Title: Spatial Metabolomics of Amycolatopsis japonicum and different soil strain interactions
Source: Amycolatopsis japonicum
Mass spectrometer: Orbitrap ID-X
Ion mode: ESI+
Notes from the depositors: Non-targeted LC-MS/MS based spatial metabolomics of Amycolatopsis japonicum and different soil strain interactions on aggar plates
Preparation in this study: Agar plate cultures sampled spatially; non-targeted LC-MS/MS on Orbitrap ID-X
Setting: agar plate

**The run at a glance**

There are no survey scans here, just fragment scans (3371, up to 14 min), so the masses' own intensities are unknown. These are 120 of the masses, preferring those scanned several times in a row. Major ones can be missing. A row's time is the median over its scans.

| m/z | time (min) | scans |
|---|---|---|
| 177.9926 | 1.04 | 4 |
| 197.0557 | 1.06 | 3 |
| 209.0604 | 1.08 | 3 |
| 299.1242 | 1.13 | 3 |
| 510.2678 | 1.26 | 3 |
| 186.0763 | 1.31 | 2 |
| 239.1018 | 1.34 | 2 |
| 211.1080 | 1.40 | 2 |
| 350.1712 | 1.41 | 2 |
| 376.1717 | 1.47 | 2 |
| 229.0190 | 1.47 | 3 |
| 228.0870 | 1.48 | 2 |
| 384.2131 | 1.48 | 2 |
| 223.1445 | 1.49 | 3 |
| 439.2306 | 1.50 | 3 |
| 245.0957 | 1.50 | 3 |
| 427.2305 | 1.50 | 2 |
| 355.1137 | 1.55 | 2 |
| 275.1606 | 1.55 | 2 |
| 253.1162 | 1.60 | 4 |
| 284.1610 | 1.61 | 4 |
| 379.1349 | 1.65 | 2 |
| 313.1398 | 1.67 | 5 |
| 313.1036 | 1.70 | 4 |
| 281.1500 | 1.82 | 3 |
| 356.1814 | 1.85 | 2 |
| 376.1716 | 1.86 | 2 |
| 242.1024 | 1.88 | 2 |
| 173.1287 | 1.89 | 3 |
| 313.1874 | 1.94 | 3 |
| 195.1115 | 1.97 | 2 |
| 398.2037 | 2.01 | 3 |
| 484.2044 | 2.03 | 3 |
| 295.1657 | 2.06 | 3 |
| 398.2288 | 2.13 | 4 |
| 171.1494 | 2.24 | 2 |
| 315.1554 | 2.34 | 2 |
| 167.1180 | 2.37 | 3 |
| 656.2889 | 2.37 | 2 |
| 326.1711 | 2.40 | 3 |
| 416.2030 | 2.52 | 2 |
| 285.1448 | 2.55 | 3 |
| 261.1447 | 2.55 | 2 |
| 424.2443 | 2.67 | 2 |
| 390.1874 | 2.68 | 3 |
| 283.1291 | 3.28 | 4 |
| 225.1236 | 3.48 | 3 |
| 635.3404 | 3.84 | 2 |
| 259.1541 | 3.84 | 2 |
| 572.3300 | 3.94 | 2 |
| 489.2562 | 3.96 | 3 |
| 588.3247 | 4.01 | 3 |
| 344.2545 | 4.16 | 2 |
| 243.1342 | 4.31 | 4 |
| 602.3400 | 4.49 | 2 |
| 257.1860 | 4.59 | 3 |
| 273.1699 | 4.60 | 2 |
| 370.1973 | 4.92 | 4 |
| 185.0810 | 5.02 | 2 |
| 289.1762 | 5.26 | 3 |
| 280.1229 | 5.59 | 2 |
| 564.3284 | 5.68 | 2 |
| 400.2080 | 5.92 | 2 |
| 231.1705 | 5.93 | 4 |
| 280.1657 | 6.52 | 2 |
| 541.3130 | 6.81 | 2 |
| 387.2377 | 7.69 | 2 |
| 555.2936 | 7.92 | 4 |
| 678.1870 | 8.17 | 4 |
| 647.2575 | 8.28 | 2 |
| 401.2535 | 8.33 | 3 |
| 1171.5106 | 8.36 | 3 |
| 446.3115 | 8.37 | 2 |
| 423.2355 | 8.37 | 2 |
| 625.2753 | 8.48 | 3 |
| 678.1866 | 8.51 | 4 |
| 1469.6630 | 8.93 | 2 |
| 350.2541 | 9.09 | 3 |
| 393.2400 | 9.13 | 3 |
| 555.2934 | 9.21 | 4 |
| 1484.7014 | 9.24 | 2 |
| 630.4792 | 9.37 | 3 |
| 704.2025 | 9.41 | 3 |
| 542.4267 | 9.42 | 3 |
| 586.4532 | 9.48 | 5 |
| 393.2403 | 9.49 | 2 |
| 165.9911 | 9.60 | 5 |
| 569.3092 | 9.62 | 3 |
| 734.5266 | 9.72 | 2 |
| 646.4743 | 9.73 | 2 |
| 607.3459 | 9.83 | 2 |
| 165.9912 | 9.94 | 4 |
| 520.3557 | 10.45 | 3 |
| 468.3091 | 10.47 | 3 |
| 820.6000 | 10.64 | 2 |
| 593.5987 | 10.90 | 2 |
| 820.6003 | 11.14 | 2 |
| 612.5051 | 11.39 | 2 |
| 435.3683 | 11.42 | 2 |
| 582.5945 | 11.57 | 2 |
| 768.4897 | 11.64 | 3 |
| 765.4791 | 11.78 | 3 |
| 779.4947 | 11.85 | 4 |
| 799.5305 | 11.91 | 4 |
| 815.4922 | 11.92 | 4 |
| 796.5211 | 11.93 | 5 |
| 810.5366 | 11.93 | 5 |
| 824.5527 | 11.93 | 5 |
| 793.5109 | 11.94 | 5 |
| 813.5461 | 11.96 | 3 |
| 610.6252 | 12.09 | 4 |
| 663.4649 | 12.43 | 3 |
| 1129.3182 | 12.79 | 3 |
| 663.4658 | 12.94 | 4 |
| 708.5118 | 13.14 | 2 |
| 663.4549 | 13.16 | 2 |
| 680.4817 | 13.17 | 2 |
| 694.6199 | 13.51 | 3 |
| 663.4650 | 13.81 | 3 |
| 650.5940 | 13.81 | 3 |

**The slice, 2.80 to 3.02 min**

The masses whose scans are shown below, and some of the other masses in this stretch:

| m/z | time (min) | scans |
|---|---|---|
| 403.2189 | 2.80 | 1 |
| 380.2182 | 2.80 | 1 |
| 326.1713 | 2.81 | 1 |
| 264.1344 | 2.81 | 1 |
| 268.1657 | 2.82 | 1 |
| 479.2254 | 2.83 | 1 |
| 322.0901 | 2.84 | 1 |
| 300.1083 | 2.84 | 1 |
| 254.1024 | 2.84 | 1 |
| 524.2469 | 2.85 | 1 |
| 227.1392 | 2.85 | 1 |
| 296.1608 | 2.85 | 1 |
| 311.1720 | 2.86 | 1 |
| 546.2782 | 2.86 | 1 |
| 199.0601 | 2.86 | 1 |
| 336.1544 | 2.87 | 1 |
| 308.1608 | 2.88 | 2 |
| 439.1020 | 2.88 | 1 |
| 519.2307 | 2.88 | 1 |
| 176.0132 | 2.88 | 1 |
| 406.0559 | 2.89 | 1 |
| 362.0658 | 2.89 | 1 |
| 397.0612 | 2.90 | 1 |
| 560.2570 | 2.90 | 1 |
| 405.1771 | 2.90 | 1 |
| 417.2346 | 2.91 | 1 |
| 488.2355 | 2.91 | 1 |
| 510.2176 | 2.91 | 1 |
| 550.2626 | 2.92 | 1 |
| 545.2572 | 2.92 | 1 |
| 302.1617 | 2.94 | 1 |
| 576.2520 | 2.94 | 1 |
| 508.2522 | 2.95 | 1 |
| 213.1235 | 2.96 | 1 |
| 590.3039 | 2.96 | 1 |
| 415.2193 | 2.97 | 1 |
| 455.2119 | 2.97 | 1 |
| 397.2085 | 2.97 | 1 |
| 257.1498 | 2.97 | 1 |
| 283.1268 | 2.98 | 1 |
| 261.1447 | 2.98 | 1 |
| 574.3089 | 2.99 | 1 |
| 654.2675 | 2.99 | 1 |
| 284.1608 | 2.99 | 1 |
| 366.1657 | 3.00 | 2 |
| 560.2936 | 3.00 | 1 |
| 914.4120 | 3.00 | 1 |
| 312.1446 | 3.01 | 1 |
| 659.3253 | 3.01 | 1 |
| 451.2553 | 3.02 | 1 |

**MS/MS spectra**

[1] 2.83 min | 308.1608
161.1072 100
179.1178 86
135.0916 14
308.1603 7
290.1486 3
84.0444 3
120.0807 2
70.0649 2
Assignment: Ion formula probably C15H22N3O4+. Estimated probability 0.56.
Peak formulas, by exact mass: 135.0916: C8H11N2+ | 161.1072: C10H13N2+ | 179.1178: C10H15N2O+ | 308.1603: precursor

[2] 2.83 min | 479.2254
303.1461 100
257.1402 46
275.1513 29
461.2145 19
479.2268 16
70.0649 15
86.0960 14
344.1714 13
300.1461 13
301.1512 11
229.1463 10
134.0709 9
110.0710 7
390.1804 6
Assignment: Precursor loses H2O to 461.2145. Fragments with one fitting formula: 134.0709 C7H8N3+, 110.0710 C5H8N3+, 86.0960 C5H12N+, 70.0649 C4H8N+. Ranked ion formulas (unconfirmed): C21H31N6O7+, score 0.34.

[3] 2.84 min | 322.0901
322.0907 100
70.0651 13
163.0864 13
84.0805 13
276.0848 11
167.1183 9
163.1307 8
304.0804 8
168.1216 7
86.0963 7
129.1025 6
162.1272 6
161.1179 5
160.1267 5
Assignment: The ion is C13H17NNaO7+. This ion alone may not settle the call.

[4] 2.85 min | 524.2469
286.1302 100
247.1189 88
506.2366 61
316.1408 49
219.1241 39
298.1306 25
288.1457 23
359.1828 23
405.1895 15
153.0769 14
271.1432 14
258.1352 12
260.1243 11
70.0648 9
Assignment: Precursor loses H2O to 506.2366. Fragments with one fitting formula: 153.0769 C6H9N4O+, 70.0648 C4H8N+.

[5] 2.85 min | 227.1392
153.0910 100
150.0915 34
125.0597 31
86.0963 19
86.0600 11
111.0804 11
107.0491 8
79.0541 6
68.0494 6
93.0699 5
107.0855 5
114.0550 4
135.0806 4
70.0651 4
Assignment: Likely formula C11H18N2O3 ([M+H]+, ion C11H19N2O3+). Estimated probability 0.95.
Peak formulas, by exact mass: 68.0494: C4H6N+ | 79.0541: C6H7+ | 86.0600: C4H8NO+ | 86.0963: C5H12N+ | 93.0699: C7H9+ | 107.0491: C7H7O+ | 107.0855: C8H11+ | 111.0804: C7H11O+ | 114.0550: C5H8NO2+ | 125.0597: C7H9O2+ | 135.0806: C9H11O+ | 150.0915: C9H12NO+ | 153.0910: C9H13O2+

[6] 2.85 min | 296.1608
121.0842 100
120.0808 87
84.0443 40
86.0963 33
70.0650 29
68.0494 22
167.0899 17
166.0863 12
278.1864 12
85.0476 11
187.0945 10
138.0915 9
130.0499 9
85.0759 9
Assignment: Likely formula C14H21N3O4 ([M+H]+, ion C14H22N3O4+). Estimated probability 0.83. Class: Carboxylic acids and derivatives.
Peak formulas, by exact mass: 68.0494: C4H6N+ | 70.0650: C4H8N+ | 84.0443: C4H6NO+ | 85.0759: C4H9N2+ | 86.0963: C5H12N+ | 120.0808: C8H10N+ | 130.0499: C5H8NO3+ | 138.0915: C8H12NO+ | 166.0863: C9H12NO2+

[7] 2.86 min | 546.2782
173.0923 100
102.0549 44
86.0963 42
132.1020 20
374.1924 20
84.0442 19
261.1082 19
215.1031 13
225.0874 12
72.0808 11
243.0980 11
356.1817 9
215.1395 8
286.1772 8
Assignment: Ion formula probably C23H40N5O10+. Estimated probability 0.58.
Peak formulas, by exact mass: 72.0808: C4H10N+ | 84.0442: C4H6NO+ | 86.0963: C5H12N+ | 102.0549: C4H8NO2+ | 132.1020: C6H14NO2+ | 173.0923: C7H13N2O3+ | 215.1031: C9H15N2O4+ | 215.1395: C10H19N2O3+ | 225.0874: C10H13N2O4+ | 243.0980: C10H15N2O5+ | 261.1082: C10H17N2O6+ | 356.1817: C16H26N3O6+ | 374.1924: C16H28N3O7+

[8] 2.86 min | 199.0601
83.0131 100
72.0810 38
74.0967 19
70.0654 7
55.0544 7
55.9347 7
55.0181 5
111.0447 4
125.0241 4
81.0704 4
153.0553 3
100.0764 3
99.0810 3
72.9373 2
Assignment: Likely formula C9H10O5 ([M+H]+, ion C9H11O5+). Estimated probability 0.98.
Peak formulas, by exact mass: 55.0181: C3H3O+ | 55.0544: C4H7+ | 83.0131: C4H3O2+ | 111.0447: C6H7O2+

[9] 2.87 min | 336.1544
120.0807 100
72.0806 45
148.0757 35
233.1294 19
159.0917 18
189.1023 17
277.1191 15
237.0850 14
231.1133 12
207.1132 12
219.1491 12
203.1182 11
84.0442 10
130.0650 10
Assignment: Likely formula C14H23N3O5 ([M+Na]+, ion C14H23N3NaO5+). This scan alone may not settle the call. Estimated probability 0.87.
Peak formulas, by exact mass: 72.0806: C4H10N+ | 84.0442: C4H6NO+ | 120.0807: C8H10N+ | 130.0650: C9H8N+ | 148.0757: C9H10NO+ | 159.0917: C10H11N2+ | 189.1023: C11H13N2O+ | 203.1182: C12H15N2O+ | 207.1132: C11H15N2O2+ | 219.1491: C13H19N2O+ | 231.1133: C13H15N2O2+ | 237.0850: C9H14N2NaO4+ | 277.1191: C14H17N2O4+

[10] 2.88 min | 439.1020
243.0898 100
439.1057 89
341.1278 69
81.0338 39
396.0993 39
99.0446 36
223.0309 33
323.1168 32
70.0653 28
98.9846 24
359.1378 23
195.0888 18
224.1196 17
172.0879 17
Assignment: Fragments with one fitting formula: 99.0446 C5H7O2+, 81.0338 C5H5O+, 70.0653 C4H8N+.

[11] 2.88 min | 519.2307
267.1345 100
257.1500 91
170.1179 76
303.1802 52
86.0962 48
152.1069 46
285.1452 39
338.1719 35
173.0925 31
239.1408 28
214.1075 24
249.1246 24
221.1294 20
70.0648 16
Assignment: Likely formula C21H34N4O11 ([M+H]+, ion C21H35N4O11+). Estimated probability 0.89. Class: Carboxylic acids and derivatives. This scan alone may not settle the call.
Structure candidates for C21H34N4O11 [M+H]+, most likely first: 0.13 CC(C)CC(NC(=O)CCC(NC(=O)CCC(NC(=O)CCC(N)C(=O)O)C(=O)O)C(=O)O)C(=O)O (in silico) | 0.87 something else
Peak formulas, by exact mass: 70.0648: C4H8N+ | 86.0962: C5H12N+ | 152.1069: C9H14NO+ | 170.1179: C9H16NO2+ | 173.0925: C7H13N2O3+ | 214.1075: C10H16NO4+ | 239.1408: C15H17N3+• | 257.1500: C12H21N2O4+ | 267.1345: C13H19N2O4+ | 285.1452: C13H21N2O5+

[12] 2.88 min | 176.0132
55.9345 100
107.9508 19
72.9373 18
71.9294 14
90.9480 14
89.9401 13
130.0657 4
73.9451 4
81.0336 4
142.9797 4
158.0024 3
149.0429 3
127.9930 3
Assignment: Likely inorganic or metal-containing ion. Estimated probability 0.80.

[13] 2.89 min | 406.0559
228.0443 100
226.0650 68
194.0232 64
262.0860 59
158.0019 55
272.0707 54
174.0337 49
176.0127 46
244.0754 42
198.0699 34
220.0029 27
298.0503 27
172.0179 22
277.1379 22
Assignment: Ranked ion formulas (unconfirmed): C13H16N3O10S+, score 0.36.

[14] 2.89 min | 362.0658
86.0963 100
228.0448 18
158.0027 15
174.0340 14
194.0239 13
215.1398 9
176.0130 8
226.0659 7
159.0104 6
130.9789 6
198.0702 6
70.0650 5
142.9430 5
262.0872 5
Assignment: Reads as iron adduct ion (FeC13H22O8+). This scan alone may not settle the call. Estimated probability 0.83.

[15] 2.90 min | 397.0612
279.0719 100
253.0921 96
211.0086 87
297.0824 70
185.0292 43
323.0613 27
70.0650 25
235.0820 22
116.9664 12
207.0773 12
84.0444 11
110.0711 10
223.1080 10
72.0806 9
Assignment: Precursor loses C2H2O3 to 323.0613. Fragments with one fitting formula: 110.0711 C5H8N3+, 84.0444 C4H6NO+, 72.0806 C4H10N+, 70.0650 C4H8N+.

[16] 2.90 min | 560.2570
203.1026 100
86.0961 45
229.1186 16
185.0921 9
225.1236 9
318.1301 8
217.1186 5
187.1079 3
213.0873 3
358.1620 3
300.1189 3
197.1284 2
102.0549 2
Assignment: Likely formula C23H37N5O11 ([M+H]+, ion C23H38N5O11+). Estimated probability 0.99.
Peak formulas, by exact mass: 86.0961: C5H12N+ | 185.0921: C8H13N2O3+ | 203.1026: C8H15N2O4+ | 217.1186: C9H17N2O4+ | 225.1236: C11H17N2O3+ | 229.1186: C10H17N2O4+ | 318.1301: C12H20N3O7+

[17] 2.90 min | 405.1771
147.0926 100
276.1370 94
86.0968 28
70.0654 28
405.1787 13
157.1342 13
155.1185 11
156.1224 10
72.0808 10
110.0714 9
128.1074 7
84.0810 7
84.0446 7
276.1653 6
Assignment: Ion formula probably C19H25N4O6+. This ion alone may not settle the call. Estimated probability 0.57.
Peak formulas, by exact mass: 70.0654: C4H8N+ | 72.0808: C4H10N+ | 84.0446: C4H6NO+ | 84.0810: C5H10N+ | 86.0968: C5H12N+ | 110.0714: C5H8N3+ | 128.1074: C7H14NO+ | 155.1185: C8H15N2O+ | 157.1342: C8H17N2O+ | 276.1370: C17H16N4+• | 405.1787: precursor

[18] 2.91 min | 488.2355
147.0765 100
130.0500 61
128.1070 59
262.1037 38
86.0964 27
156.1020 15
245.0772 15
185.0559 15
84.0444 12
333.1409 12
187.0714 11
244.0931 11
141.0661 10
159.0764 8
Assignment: Likely formula C20H33N5O9 ([M+H]+, ion C20H34N5O9+). Estimated probability 1.00.
Peak formulas, by exact mass: 84.0444: C4H6NO+ | 86.0964: C5H12N+ | 128.1070: C7H14NO+ | 130.0500: C5H8NO3+ | 141.0661: C6H9N2O2+ | 147.0765: C5H11N2O3+ | 156.1020: C8H14NO2+ | 159.0764: C6H11N2O3+ | 185.0559: C7H9N2O4+ | 187.0714: C7H11N2O4+ | 244.0931: C9H14N3O5+ | 245.0772: C9H13N2O6+ | 262.1037: C9H16N3O6+ | 333.1409: C12H21N4O7+

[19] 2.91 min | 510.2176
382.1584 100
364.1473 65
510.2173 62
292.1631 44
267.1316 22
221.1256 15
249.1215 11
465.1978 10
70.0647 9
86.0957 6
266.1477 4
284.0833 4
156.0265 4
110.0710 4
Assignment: Elutes with scan 18, and the two masses fit one molecule, C20H33N5O9, as [M+H]+ there and [M+Na]+ here. That would make the ion C20H33N5NaO9+.
Peak formulas, by exact mass: 70.0647: C4H8N+ | 86.0957: C5H12N+ | 221.1256: C10H18N2NaO2+ | 249.1215: C11H18N2NaO3+ | 266.1477: C11H21N3NaO3+ | 267.1316: C11H20N2NaO4+ | 284.0833: C6H14N5O8+ | 292.1631: C13H23N3NaO3+ | 382.1584: C15H25N3NaO7+ | 510.2173: precursor

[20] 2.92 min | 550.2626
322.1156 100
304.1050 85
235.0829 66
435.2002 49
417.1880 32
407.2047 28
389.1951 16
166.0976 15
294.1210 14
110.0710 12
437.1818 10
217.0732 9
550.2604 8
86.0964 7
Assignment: Likely formula C24H35N7O8 ([M+H]+, ion C24H36N7O8+). Estimated probability 0.83. Class: Polypeptides.
Peak formulas, by exact mass: 86.0964: C5H12N+ | 110.0710: C5H8N3+ | 166.0976: C8H12N3O+ | 235.0829: C10H11N4O3+ | 417.1880: C19H25N6O5+ | 437.1818: C23H25N4O5+ | 550.2604: precursor

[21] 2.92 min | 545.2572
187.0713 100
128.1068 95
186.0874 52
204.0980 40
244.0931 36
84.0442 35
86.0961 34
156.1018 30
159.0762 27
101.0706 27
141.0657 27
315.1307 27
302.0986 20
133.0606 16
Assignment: Likely formula C22H36N6O10 ([M+H]+, ion C22H37N6O10+). Estimated probability 1.00.
Peak formulas, by exact mass: 84.0442: C4H6NO+ | 86.0961: C5H12N+ | 101.0706: C4H9N2O+ | 128.1068: C7H14NO+ | 133.0606: C4H9N2O3+ | 141.0657: C6H9N2O2+ | 156.1018: C8H14NO2+ | 159.0762: C6H11N2O3+ | 186.0874: C7H12N3O3+ | 187.0713: C7H11N2O4+ | 204.0980: C7H14N3O4+ | 244.0931: C9H14N3O5+ | 302.0986: C11H16N3O7+

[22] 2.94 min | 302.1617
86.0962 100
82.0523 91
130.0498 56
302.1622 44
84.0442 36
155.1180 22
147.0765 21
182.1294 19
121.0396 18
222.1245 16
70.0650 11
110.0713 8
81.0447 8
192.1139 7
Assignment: Fragments with one fitting formula: 155.1180 C8H15N2O+, 130.0498 C5H8NO3+, 110.0713 C5H8N3+, 86.0962 C5H12N+, 84.0442 C4H6NO+, 81.0447 C4H5N2+, 70.0650 C4H8N+.

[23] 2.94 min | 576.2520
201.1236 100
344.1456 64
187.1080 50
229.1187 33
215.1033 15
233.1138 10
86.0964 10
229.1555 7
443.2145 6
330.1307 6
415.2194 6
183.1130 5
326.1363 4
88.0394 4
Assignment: Likely formula C23H37N5O12 ([M+H]+, ion C23H38N5O12+). Estimated probability 0.99. Class: Carboxylic acids and derivatives.
Peak formulas, by exact mass: 86.0964: C5H12N+ | 183.1130: C9H15N2O2+ | 187.1080: C8H15N2O3+ | 201.1236: C9H17N2O3+ | 215.1033: C9H15N2O4+ | 229.1187: C10H17N2O4+ | 233.1138: C9H17N2O5+ | 344.1456: C14H22N3O7+ | 415.2194: C18H31N4O7+

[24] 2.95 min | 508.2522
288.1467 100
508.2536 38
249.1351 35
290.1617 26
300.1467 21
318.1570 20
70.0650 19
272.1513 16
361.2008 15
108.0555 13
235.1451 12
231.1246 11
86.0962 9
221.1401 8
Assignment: Fragments with one fitting formula: 108.0555 C5H6N3+, 86.0962 C5H12N+, 70.0650 C4H8N+.

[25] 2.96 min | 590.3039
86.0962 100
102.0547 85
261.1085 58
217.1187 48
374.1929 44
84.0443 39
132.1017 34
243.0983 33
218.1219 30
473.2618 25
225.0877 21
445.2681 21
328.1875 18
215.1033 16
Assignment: Fragments with one fitting formula: 132.1017 C6H14NO2+, 102.0547 C4H8NO2+, 86.0962 C5H12N+, 84.0443 C4H6NO+.

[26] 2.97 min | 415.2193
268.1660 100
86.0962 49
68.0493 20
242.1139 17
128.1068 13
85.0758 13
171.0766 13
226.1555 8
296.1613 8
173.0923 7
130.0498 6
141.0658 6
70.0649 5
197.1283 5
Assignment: Likely formula C18H30N4O7 ([M+H]+, ion C18H31N4O7+). Estimated probability 0.75.
Peak formulas, by exact mass: 68.0493: C4H6N+ | 70.0649: C4H8N+ | 85.0758: C4H9N2+ | 86.0962: C5H12N+ | 128.1068: C7H14NO+ | 130.0498: C5H8NO3+ | 141.0658: C6H9N2O2+ | 171.0766: C7H11N2O3+ | 173.0923: C7H13N2O3+ | 197.1283: C10H17N2O2+ | 226.1555: C11H20N3O2+ | 242.1139: C10H16N3O4+ | 268.1660: C13H22N3O3+

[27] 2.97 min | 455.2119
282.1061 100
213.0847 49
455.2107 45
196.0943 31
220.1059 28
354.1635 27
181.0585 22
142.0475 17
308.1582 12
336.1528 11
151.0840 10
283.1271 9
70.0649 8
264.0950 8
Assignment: Fragments with one fitting formula: 70.0649 C4H8N+. Ranked ion formulas (unconfirmed): C18H32N4NaO8+, score 0.11.

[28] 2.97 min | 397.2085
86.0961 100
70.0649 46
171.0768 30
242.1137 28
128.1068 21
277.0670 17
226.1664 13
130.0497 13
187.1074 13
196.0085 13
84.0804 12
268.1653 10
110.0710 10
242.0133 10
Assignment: Comes out with scan 26, and the two masses fit one molecule, C18H30N4O7, as [M+H]+ there and [M+H-H2O]+ here. So this ion is probably C18H29N4O6+.
Peak formulas, by exact mass: 70.0649: C4H8N+ | 84.0804: C5H10N+ | 86.0961: C5H12N+ | 110.0710: C5H8N3+ | 128.1068: C7H14NO+ | 130.0497: C5H8NO3+ | 171.0768: C7H11N2O3+ | 187.1074: C8H15N2O3+ | 242.1137: C10H16N3O4+ | 268.1653: C13H22N3O3+

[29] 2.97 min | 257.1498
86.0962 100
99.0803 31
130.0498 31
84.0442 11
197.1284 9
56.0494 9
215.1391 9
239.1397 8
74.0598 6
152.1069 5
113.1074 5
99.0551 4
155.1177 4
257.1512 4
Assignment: Ion formula probably C12H21N2O4+. Estimated probability 0.86. Class: Carboxylic acids and derivatives.
Peak formulas, by exact mass: 56.0494: C3H6N+ | 74.0598: C3H8NO+ | 84.0442: C4H6NO+ | 86.0962: C5H12N+ | 99.0551: C4H7N2O+ | 99.0803: C6H11O+ | 113.1074: C6H13N2+ | 130.0498: C5H8NO3+ | 152.1069: C9H14NO+ | 155.1177: C8H15N2O+ | 197.1284: C10H17N2O2+ | 215.1391: C10H19N2O3+ | 239.1397: C12H19N2O3+ | 257.1512: precursor

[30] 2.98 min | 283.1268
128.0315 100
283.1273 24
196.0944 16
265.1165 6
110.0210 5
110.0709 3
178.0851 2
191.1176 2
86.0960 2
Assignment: [M+Na]+ of C11H20N2O5; a weak lead is Leu-Glu, CC(C)CC(N)C(=O)NC(CCC(=O)O)C(=O)O or something close to it. Estimated probability 0.57. Class: Carboxylic acids and derivatives. This ion alone may not settle the call.
Peak formulas, by exact mass: 110.0210: C3H5NNaO2+ | 128.0315: C3H7NNaO3+ | 196.0944: C8H15NNaO3+ | 265.1165: C11H18N2NaO4+ | 283.1273: precursor

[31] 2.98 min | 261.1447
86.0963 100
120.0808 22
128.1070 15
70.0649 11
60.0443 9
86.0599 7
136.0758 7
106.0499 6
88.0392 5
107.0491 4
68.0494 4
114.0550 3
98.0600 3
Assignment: Elutes with scan 30, and together they fit one molecule, C11H20N2O5, as [M+Na]+ there and [M+H]+ here. [M+H]+ of C11H20N2O5; a weak lead is Leu-Glu, CC(C)CC(N)C(=O)NC(CCC(=O)O)C(=O)O or something close to it. Estimated probability 0.58. Class: Carboxylic acids and derivatives.
Peak formulas, by exact mass: 60.0443: C2H6NO+ | 70.0649: C4H8N+ | 86.0599: C4H8NO+ | 86.0963: C5H12N+ | 88.0392: C3H6NO2+ | 106.0499: C3H8NO3+ | 107.0491: C7H7O+ | 120.0808: C8H10N+ | 128.1070: C7H14NO+ | 136.0758: C8H10NO+

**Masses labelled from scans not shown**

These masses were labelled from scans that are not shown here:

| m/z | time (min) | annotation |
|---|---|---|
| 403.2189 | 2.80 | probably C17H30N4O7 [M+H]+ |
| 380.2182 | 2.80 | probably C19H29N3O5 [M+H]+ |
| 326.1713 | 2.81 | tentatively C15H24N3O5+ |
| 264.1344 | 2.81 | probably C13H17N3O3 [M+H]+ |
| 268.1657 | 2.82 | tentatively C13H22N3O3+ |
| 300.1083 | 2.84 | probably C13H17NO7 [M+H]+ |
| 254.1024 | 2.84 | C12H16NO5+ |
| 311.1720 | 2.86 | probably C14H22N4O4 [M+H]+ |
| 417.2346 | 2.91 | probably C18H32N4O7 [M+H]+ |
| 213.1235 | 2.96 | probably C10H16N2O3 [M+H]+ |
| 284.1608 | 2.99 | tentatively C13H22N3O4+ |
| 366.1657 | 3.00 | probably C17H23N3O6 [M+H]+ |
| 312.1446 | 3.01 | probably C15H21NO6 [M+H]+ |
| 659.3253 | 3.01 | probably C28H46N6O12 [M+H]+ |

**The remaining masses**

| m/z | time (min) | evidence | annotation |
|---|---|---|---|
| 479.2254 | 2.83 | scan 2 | unlabelled |
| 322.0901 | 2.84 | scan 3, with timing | probably [M+Na]+ of the molecule that gives 300.1083 (C13H17NO7) |
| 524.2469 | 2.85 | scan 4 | unlabelled |
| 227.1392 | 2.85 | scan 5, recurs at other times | probably C11H18N2O3 [M+H]+ (perhaps background, or a peak's tail) |
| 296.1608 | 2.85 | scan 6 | probably C14H21N3O4 [M+H]+ |
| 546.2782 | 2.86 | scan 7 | tentatively C23H40N5O10+ |
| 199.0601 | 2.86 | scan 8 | probably C9H10O5 [M+H]+ |
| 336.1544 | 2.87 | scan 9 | probably C14H23N3O5 [M+Na]+ |
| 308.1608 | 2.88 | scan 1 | tentatively C15H22N3O4+ |
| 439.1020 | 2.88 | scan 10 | unlabelled |
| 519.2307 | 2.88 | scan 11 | probably C21H34N4O11 [M+H]+ |
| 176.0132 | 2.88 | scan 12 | probably an inorganic or metal-containing ion |
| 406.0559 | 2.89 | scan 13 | unlabelled |
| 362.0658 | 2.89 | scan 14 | probably an iron adduct ion |
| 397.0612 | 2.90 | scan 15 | unlabelled |
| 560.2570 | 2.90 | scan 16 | probably C23H37N5O11 [M+H]+ |
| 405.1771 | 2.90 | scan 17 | tentatively C19H25N4O6+ |
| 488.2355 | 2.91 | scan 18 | probably C20H33N5O9 [M+H]+ |
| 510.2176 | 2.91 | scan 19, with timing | probably [M+Na]+ of the molecule that gives 488.2355 (C20H33N5O9) |
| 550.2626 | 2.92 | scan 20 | probably C24H35N7O8 [M+H]+ |
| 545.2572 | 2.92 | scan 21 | probably C22H36N6O10 [M+H]+ |
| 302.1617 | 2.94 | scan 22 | unlabelled |
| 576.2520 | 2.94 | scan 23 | probably C23H37N5O12 [M+H]+ |
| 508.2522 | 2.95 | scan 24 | unlabelled |
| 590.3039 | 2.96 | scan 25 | unlabelled |
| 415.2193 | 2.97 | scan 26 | probably C18H30N4O7 [M+H]+ |
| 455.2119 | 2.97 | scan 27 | unlabelled |
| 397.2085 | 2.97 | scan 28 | tentatively C18H29N4O6+ |
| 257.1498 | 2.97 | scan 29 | tentatively C12H21N2O4+ |
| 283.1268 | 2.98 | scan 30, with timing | probably [M+Na]+ of the molecule that gives 261.1447 (tentatively Leu-Glu or an isomer) |
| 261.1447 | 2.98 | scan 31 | tentatively Leu-Glu or an isomer, C11H20N2O5 [M+H]+ |
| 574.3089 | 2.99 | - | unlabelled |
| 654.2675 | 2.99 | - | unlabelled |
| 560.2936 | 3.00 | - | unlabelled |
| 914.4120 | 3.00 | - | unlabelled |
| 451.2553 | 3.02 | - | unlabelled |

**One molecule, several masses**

- At 2.84 min, 2 masses probably come from one molecule, C13H17NO7: 300.1083 [M+H]+ and 322.0901 [M+Na]+.
- At 2.91 min, 2 masses probably come from one molecule, C20H33N5O9: 488.2355 [M+H]+ and 510.2176 [M+Na]+.
- At 2.98 min, 2 masses probably come from one molecule, tentatively Leu-Glu or an isomer (C11H20N2O5): 261.1447 [M+H]+ and 283.1268 [M+Na]+.